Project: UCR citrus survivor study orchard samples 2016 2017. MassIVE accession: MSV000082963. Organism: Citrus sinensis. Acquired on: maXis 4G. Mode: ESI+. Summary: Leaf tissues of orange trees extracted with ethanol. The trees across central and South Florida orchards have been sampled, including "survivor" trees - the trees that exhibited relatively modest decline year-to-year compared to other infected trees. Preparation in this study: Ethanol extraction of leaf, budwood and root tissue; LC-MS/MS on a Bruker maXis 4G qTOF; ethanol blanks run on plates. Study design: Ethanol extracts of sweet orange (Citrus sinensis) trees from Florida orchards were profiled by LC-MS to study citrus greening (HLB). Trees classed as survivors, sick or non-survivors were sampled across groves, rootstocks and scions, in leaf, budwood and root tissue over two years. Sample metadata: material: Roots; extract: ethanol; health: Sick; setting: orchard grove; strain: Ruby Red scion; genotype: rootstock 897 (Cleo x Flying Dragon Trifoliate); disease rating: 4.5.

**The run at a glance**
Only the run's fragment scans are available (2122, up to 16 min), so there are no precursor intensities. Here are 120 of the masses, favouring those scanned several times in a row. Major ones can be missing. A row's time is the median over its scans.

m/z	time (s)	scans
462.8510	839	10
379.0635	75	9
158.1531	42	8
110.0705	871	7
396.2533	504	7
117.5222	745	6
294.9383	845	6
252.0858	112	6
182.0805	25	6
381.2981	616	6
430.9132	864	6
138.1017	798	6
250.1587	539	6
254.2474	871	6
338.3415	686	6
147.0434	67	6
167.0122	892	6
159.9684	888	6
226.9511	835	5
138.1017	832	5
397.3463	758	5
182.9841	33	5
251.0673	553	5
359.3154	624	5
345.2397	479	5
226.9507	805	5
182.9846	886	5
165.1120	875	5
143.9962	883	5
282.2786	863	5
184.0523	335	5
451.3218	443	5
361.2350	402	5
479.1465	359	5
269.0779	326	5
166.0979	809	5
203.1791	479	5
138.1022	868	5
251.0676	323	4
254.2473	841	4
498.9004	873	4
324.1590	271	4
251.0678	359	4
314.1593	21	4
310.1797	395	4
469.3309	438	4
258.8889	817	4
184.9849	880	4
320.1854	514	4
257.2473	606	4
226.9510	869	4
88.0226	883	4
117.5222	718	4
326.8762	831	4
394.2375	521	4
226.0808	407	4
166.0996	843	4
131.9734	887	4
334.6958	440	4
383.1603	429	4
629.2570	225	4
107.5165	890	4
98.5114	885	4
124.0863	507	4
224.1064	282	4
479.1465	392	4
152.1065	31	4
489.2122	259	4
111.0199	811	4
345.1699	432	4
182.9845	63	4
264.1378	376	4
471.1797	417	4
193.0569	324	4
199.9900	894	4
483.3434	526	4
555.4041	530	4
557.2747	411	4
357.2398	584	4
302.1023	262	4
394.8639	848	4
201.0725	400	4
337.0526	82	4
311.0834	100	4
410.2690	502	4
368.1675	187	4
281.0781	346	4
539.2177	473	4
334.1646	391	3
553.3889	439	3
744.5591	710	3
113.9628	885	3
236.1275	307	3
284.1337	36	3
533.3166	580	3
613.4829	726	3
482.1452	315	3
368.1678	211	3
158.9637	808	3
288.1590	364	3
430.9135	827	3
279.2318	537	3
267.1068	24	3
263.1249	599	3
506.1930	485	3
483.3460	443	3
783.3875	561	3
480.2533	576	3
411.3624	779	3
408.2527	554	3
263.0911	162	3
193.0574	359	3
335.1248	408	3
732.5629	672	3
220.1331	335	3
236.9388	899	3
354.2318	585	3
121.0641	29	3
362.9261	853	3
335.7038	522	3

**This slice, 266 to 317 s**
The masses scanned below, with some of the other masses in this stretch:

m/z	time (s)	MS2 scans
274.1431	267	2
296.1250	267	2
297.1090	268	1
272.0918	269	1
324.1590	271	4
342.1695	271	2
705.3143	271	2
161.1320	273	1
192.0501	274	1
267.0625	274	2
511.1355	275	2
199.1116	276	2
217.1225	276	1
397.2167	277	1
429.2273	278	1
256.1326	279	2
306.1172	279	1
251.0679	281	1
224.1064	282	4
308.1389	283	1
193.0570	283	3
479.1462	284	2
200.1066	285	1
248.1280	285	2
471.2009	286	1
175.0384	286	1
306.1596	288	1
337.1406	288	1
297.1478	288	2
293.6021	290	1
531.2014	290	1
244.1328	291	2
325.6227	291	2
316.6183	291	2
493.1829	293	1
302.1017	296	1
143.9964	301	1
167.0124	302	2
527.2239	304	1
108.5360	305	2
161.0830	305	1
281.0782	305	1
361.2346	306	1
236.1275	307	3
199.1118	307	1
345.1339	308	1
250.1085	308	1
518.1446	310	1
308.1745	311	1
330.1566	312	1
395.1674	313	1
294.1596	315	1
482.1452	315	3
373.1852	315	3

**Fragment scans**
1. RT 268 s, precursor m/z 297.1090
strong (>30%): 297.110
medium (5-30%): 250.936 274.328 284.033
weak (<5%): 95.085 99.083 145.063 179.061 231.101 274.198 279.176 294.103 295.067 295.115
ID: Composition C16H18NaO4+; not identified further. Another ion of the same compound would help confirm this.

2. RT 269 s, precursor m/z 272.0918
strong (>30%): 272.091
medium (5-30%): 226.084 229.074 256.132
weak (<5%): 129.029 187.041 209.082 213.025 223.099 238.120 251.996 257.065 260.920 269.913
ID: Best ion formula, uncertain: C15H14NO4+.

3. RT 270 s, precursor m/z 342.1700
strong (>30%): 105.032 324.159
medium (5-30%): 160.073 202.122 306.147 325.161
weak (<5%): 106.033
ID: Composition C20H24NO4+; not identified further. Confidence 1.00.
Peak formulas, by exact mass: 105.032: C7H5O+ | 202.122: C13H16NO+ | 306.147: C20H20NO2+ loss of 2 H2O | 324.159: C20H22NO3+ loss of H2O

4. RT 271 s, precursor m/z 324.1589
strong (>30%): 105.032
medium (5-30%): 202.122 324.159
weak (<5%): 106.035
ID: Best ion formula, uncertain: C20H22NO3+. Confidence 0.52.
Peak formulas, by exact mass: 105.032: C7H5O+ | 202.122: C13H16NO+ | 324.159: C20H22NO3+ precursor

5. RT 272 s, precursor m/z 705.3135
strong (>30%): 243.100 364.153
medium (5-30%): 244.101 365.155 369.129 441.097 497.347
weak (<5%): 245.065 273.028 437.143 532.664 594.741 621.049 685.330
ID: Ranked ion formulas (unconfirmed): C38H49N4O5S2+, score 0.21.

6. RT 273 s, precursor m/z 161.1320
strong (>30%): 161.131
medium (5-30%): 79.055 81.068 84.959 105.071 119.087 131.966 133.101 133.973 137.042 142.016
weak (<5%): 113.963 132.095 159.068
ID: Best ion formula, uncertain: C12H17+.

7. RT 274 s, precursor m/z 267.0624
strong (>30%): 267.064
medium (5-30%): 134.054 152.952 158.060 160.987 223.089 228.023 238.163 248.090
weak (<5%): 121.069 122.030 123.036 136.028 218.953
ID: Composition C14H12NaO4+; not identified further. Another ion of the same compound would help confirm this.

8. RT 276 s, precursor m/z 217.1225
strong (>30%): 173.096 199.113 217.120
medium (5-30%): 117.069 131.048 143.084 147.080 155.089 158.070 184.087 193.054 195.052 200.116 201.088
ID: Best ion formula, uncertain: C14H17O2+.

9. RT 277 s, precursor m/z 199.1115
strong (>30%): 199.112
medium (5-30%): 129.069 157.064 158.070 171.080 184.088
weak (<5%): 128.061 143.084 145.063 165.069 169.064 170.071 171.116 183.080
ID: Composition C14H15O+; not identified further. Confidence 1.00.
Peak formulas, by exact mass: 129.069: C10H9+ loss of C4H6O | 143.084: C11H11+ loss of C3H4O | 145.063: C10H9O+ loss of C4H6 | 157.064: C11H9O+ loss of C3H6 | 165.069: C13H9+ | 169.064: C12H9O+ loss of C2H6 | 171.080: C12H11O+ loss of C2H4 | 171.116: C13H15+ loss of CO | 183.080: C13H11O+ loss of CH4 | 199.112: C14H15O+ precursor

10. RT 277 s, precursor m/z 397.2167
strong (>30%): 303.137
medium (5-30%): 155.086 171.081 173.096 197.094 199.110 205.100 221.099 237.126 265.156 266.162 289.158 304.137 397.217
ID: Ranked ion formulas (unconfirmed): C20H33N2O4S+, score 0.10.

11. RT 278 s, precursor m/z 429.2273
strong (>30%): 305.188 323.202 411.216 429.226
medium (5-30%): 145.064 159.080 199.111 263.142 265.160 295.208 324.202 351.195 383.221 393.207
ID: Likely formula C25H32O6 ([M+H]+, ion C25H33O6+). Confidence 0.79.
Peak formulas, by exact mass: 145.064: C10H9O+ | 159.080: C11H11O+ | 199.111: C14H15O+ | 263.142: C19H19O+ | 265.160: C19H21O+ | 305.188: C22H25O+ | 351.195: C23H27O3+ loss of C2H6O3 | 383.221: C24H31O4+ loss of CH2O2 | 393.207: C25H29O4+ loss of 2 H2O | 411.216: C25H31O5+ loss of H2O | 429.226: C25H33O6+ precursor

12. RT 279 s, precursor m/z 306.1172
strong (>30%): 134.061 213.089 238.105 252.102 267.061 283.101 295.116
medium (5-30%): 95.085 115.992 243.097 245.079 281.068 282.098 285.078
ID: Low-mass fragments fit 95.085 C7H11+.

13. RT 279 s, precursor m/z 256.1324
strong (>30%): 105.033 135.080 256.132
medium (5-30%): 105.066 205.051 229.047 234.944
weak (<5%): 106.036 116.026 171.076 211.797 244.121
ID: Composition C16H18NO2+; not identified further. A better scan would help confirm this. Confidence 0.96.
Peak formulas, by exact mass: 105.033: C7H5O+ | 135.080: C9H11O+ | 256.132: C16H18NO2+ precursor

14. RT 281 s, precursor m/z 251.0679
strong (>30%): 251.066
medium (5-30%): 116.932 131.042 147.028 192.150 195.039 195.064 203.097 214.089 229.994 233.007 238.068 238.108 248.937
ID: Composition C14H12NaO3+; not identified further. Another ion of the same compound would help confirm this.

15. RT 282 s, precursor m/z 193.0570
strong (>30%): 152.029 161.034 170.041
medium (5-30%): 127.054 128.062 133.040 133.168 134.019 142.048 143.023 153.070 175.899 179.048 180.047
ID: Probably not a sample metabolite as such: calcium adduct ion, CaC6H17O2S+. Confidence 0.60.

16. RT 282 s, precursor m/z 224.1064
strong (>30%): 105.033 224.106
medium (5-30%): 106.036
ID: Composition C15H14NO+; not identified further. Confidence 1.00.
Peak formulas, by exact mass: 105.033: C7H5O+ | 224.106: C15H14NO+ precursor

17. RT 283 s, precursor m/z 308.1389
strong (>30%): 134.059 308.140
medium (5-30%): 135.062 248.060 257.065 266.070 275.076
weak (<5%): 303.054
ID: Likely formula C18H17N3O2 ([M+H]+, ion C18H18N3O2+). Confidence 0.96.
Ranked candidates for C18H17N3O2 [M+H]+: Anitrazafen, COc1ccc(-c2nnc(C)nc2-c2ccc(OC)cc2)cc1, p=37% | CNc1ccccc1C(=O)NCC(=O)c1c[nH]c2ccccc12 (in silico), p=7% | something else, p=56%
Peak formulas, by exact mass: 134.059: C8H8NO+ | 308.140: C18H18N3O2+ precursor

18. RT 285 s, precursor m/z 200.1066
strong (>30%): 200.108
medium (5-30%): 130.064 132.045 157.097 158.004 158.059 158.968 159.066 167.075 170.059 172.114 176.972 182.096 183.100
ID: Mass differences fit H2O to 182.096, C3H6 to 158.059.

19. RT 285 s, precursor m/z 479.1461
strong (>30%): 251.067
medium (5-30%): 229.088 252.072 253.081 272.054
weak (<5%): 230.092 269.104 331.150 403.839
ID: Composition C28H24NaO6+; not identified further. A better scan would help confirm this. Confidence 0.97.
Peak formulas, by exact mass: 253.081: C14H14NaO3+ | 331.150: C26H19+

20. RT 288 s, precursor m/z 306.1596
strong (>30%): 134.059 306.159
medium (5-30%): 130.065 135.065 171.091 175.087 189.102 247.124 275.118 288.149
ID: Likely formula C19H19N3O ([M+H]+, ion C19H20N3O+). Confidence 0.99.
Peak formulas, by exact mass: 130.065: C9H8N+ | 134.059: C8H8NO+ | 171.091: C11H11N2+ | 175.087: C10H11N2O+ | 189.102: C11H13N2O+ | 275.118: C18H15N2O+ loss of CH5N | 288.149: C19H18N3+ loss of H2O | 306.159: C19H20N3O+ precursor

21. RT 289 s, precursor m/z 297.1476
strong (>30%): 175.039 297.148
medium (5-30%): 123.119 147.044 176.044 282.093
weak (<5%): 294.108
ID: Best ion formula, uncertain: C19H21O3+. A better scan would help confirm this. Confidence 0.87.
Ranked candidates for C19H20O3 [M+H]+: CC1=CCC(C2(C)Cc3c(c4ccccc4oc3=O)O2)CC1, p=8% | CC1(C)C2CCC3(Cc4c(c5ccccc5oc4=O)O3)C1C2, p=3% | something else, p=89%
Peak formulas, by exact mass: 147.044: C9H7O2+ | 175.039: C10H7O3+ | 297.148: C19H21O3+ precursor

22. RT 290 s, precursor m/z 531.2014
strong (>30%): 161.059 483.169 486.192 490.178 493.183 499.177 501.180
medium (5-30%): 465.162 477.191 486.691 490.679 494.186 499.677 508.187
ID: No annotation.

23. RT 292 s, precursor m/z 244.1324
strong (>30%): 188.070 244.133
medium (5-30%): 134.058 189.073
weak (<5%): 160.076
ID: Likely formula C15H17NO2 ([M+H]+, ion C15H18NO2+). Confidence 0.99. Class: Quinolines and derivatives.
Ranked candidates for C15H17NO2 [M+H]+: Cn1c(=O)c2c(c3ccccc31)OC(C)(C)CC2, p=20% | something else, p=80%
Peak formulas, by exact mass: 134.058: C8H8NO+ | 160.076: C10H10NO+ loss of C5H8O | 188.070: C11H10NO2+ loss of C4H8 | 244.133: C15H18NO2+ precursor

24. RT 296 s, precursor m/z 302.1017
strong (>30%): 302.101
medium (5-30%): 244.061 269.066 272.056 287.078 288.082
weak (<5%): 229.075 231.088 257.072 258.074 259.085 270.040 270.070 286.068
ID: Likely formula C16H15NO5 ([M+H]+, ion C16H16NO5+). Confidence 0.97.
Ranked candidates for C16H15NO5 [M+H]+: Citpressine I, COc1cc(O)c2c(=O)c3ccc(O)c(OC)c3n(C)c2c1, p=32% | grandisine I, COc1cc(O)c2c(=O)c3ccc(OC)c(O)c3n(C)c2c1, p=9% | something else, p=59%
Peak formulas, by exact mass: 244.061: C13H10NO4+ loss of C3H6O | 258.074: C14H12NO4+ loss of C2H4O | 272.056: C14H10NO5+ loss of C2H6 | 286.068: C15H12NO5+ loss of CH4 | 302.101: C16H16NO5+ precursor

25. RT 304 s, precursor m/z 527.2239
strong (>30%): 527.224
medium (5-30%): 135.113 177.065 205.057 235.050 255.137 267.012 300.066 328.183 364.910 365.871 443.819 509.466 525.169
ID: Best ion formula, uncertain: C27H36NaO9+. Another ion of the same compound would help confirm this. Some main peaks are unassigned, so the spectrum may be mixed.

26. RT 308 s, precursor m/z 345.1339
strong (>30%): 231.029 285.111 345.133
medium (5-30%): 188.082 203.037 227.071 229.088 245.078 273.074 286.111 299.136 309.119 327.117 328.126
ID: Best ion formula, uncertain: C19H21O6+. Confidence 0.65.
Peak formulas, by exact mass: 227.071: C14H11O3+ | 231.029: C12H7O5+ | 245.078: C14H13O4+ | 273.074: C15H13O5+ loss of C4H8O | 285.111: C17H17O4+ loss of C2H4O2 | 345.133: C19H21O6+ precursor

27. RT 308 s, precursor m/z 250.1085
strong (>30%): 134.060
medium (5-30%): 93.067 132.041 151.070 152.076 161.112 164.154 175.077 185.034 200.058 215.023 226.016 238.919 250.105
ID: Ranked ion formulas (unconfirmed): C13H16NO4+, score 0.22.

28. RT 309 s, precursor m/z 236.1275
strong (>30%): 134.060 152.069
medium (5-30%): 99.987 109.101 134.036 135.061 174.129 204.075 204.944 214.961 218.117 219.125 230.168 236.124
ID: Likely formula C13H17NO3 ([M+H]+, ion C13H18NO3+). Confidence 0.77.
Peak formulas, by exact mass: 109.101: C8H13+ | 134.060: C8H8NO+ | 152.069: C8H10NO2+ loss of C5H8O | 218.117: C13H16NO2+ loss of H2O

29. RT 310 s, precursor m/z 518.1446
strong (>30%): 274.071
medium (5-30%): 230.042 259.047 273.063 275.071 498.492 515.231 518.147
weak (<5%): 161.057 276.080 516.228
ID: Likely formula C28H23NO9 ([M+H]+, ion C28H24NO9+). Confidence 0.93. Class: Quinolines and derivatives.
Ranked candidates for C28H23NO9 [M+H]+: COc1cc(O)c2c(=O)c3ccc(O)c(OC4c5c(ccc6ccc(=O)oc56)OC(C)(C)C4O)c3[nH]c2c1, p=25% | Cn1c2cc(O)cc(O)c2c(=O)c2ccc(O)c(OC3c4c(ccc5ccc(=O)oc45)OC(C)(C)C3O)c21 (in silico), p=3% | something else, p=72%
Peak formulas, by exact mass: 274.071: C14H12NO5+ | 275.071: C18H11O3+ | 518.147: C28H24NO9+ precursor

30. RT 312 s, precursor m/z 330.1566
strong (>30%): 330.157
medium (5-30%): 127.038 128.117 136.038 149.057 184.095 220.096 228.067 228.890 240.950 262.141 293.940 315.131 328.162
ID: Best ion formula, uncertain: C19H21N3NaO+. Another ion of the same compound would help confirm this.

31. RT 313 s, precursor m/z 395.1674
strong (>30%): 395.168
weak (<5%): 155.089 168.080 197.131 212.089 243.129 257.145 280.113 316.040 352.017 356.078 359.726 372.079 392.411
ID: Composition C18H28NaO8+; not identified further. Another ion of the same compound would help confirm this.

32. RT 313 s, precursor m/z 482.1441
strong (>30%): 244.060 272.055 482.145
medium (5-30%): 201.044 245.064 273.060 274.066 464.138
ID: Likely formula C25H23NO9 ([M+H]+, ion C25H24NO9+). Confidence 0.96. Class: Benzodioxanes.
Peak formulas, by exact mass: 244.060: C13H10NO4+ | 272.055: C14H10NO5+ | 482.145: C25H24NO9+ precursor

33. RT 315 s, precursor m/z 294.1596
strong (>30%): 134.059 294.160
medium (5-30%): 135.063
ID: Likely formula C18H19N3O ([M+H]+, ion C18H20N3O+). A better scan would help confirm this. Confidence 0.85.
Ranked candidates for C18H19N3O [M+H]+: N-[2-(1H-indol-3-yl)ethyl]-2-(methylamino)benzamide, CNc1ccccc1C(=O)NCCc1c[nH]c2ccccc12, p=22% | something else, p=78%
Peak formulas, by exact mass: 134.059: C8H8NO+ | 294.160: C18H20N3O+ precursor

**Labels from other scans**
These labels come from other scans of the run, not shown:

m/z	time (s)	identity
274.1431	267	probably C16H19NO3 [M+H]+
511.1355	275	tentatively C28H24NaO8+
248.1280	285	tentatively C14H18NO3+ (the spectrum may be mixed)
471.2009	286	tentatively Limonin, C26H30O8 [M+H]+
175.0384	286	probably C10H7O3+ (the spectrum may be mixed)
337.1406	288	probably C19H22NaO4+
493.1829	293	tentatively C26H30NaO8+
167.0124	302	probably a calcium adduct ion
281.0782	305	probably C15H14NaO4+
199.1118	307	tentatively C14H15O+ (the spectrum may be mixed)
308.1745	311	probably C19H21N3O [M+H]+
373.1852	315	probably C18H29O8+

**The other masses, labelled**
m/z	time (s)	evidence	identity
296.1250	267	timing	probably [M+Na]+ of the molecule that gives 274.1431 (C16H19NO3)
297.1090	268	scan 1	probably C16H18NaO4+
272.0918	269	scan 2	tentatively C15H14NO4+
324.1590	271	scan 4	tentatively C20H22NO3+
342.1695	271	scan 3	C20H24NO4+
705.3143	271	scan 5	unlabelled
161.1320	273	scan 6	tentatively C12H17+
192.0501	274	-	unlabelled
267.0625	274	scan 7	probably C14H12NaO4+
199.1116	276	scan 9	C14H15O+
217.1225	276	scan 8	tentatively C14H17O2+
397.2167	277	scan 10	unlabelled
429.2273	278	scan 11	probably C25H32O6 [M+H]+
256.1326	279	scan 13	probably C16H18NO2+
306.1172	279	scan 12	unlabelled
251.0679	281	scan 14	probably C14H12NaO3+
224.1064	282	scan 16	C15H14NO+
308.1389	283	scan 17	probably C18H17N3O2 [M+H]+
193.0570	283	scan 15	probably a calcium adduct ion
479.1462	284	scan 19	probably C28H24NaO6+
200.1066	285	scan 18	unlabelled
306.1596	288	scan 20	probably C19H19N3O [M+H]+
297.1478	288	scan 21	tentatively C19H21O3+
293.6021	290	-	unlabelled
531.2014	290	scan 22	unlabelled
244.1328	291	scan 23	probably C15H17NO2 [M+H]+
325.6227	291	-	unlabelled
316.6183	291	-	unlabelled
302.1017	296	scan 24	probably C16H15NO5 [M+H]+
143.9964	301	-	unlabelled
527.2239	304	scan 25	tentatively C27H36NaO9+ (the spectrum may be mixed)
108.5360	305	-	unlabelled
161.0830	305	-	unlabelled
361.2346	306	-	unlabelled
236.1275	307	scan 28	probably C13H17NO3 [M+H]+
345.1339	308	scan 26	tentatively C19H21O6+
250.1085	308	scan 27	unlabelled
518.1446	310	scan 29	probably C28H23NO9 [M+H]+
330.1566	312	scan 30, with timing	probably [M+Na]+ of the molecule that gives 308.1745 (C19H21N3O)
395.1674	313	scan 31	probably C18H28NaO8+
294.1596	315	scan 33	probably C18H19N3O [M+H]+
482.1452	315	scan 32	probably C25H23NO9 [M+H]+

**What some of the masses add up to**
- At 267 s, 2 masses probably come from one molecule, C16H19NO3: 274.1431 [M+H]+ and 296.1250 [M+Na]+.
- At 311 s, 2 masses probably come from one molecule, C19H21N3O: 308.1745 [M+H]+ and 330.1566 [M+Na]+.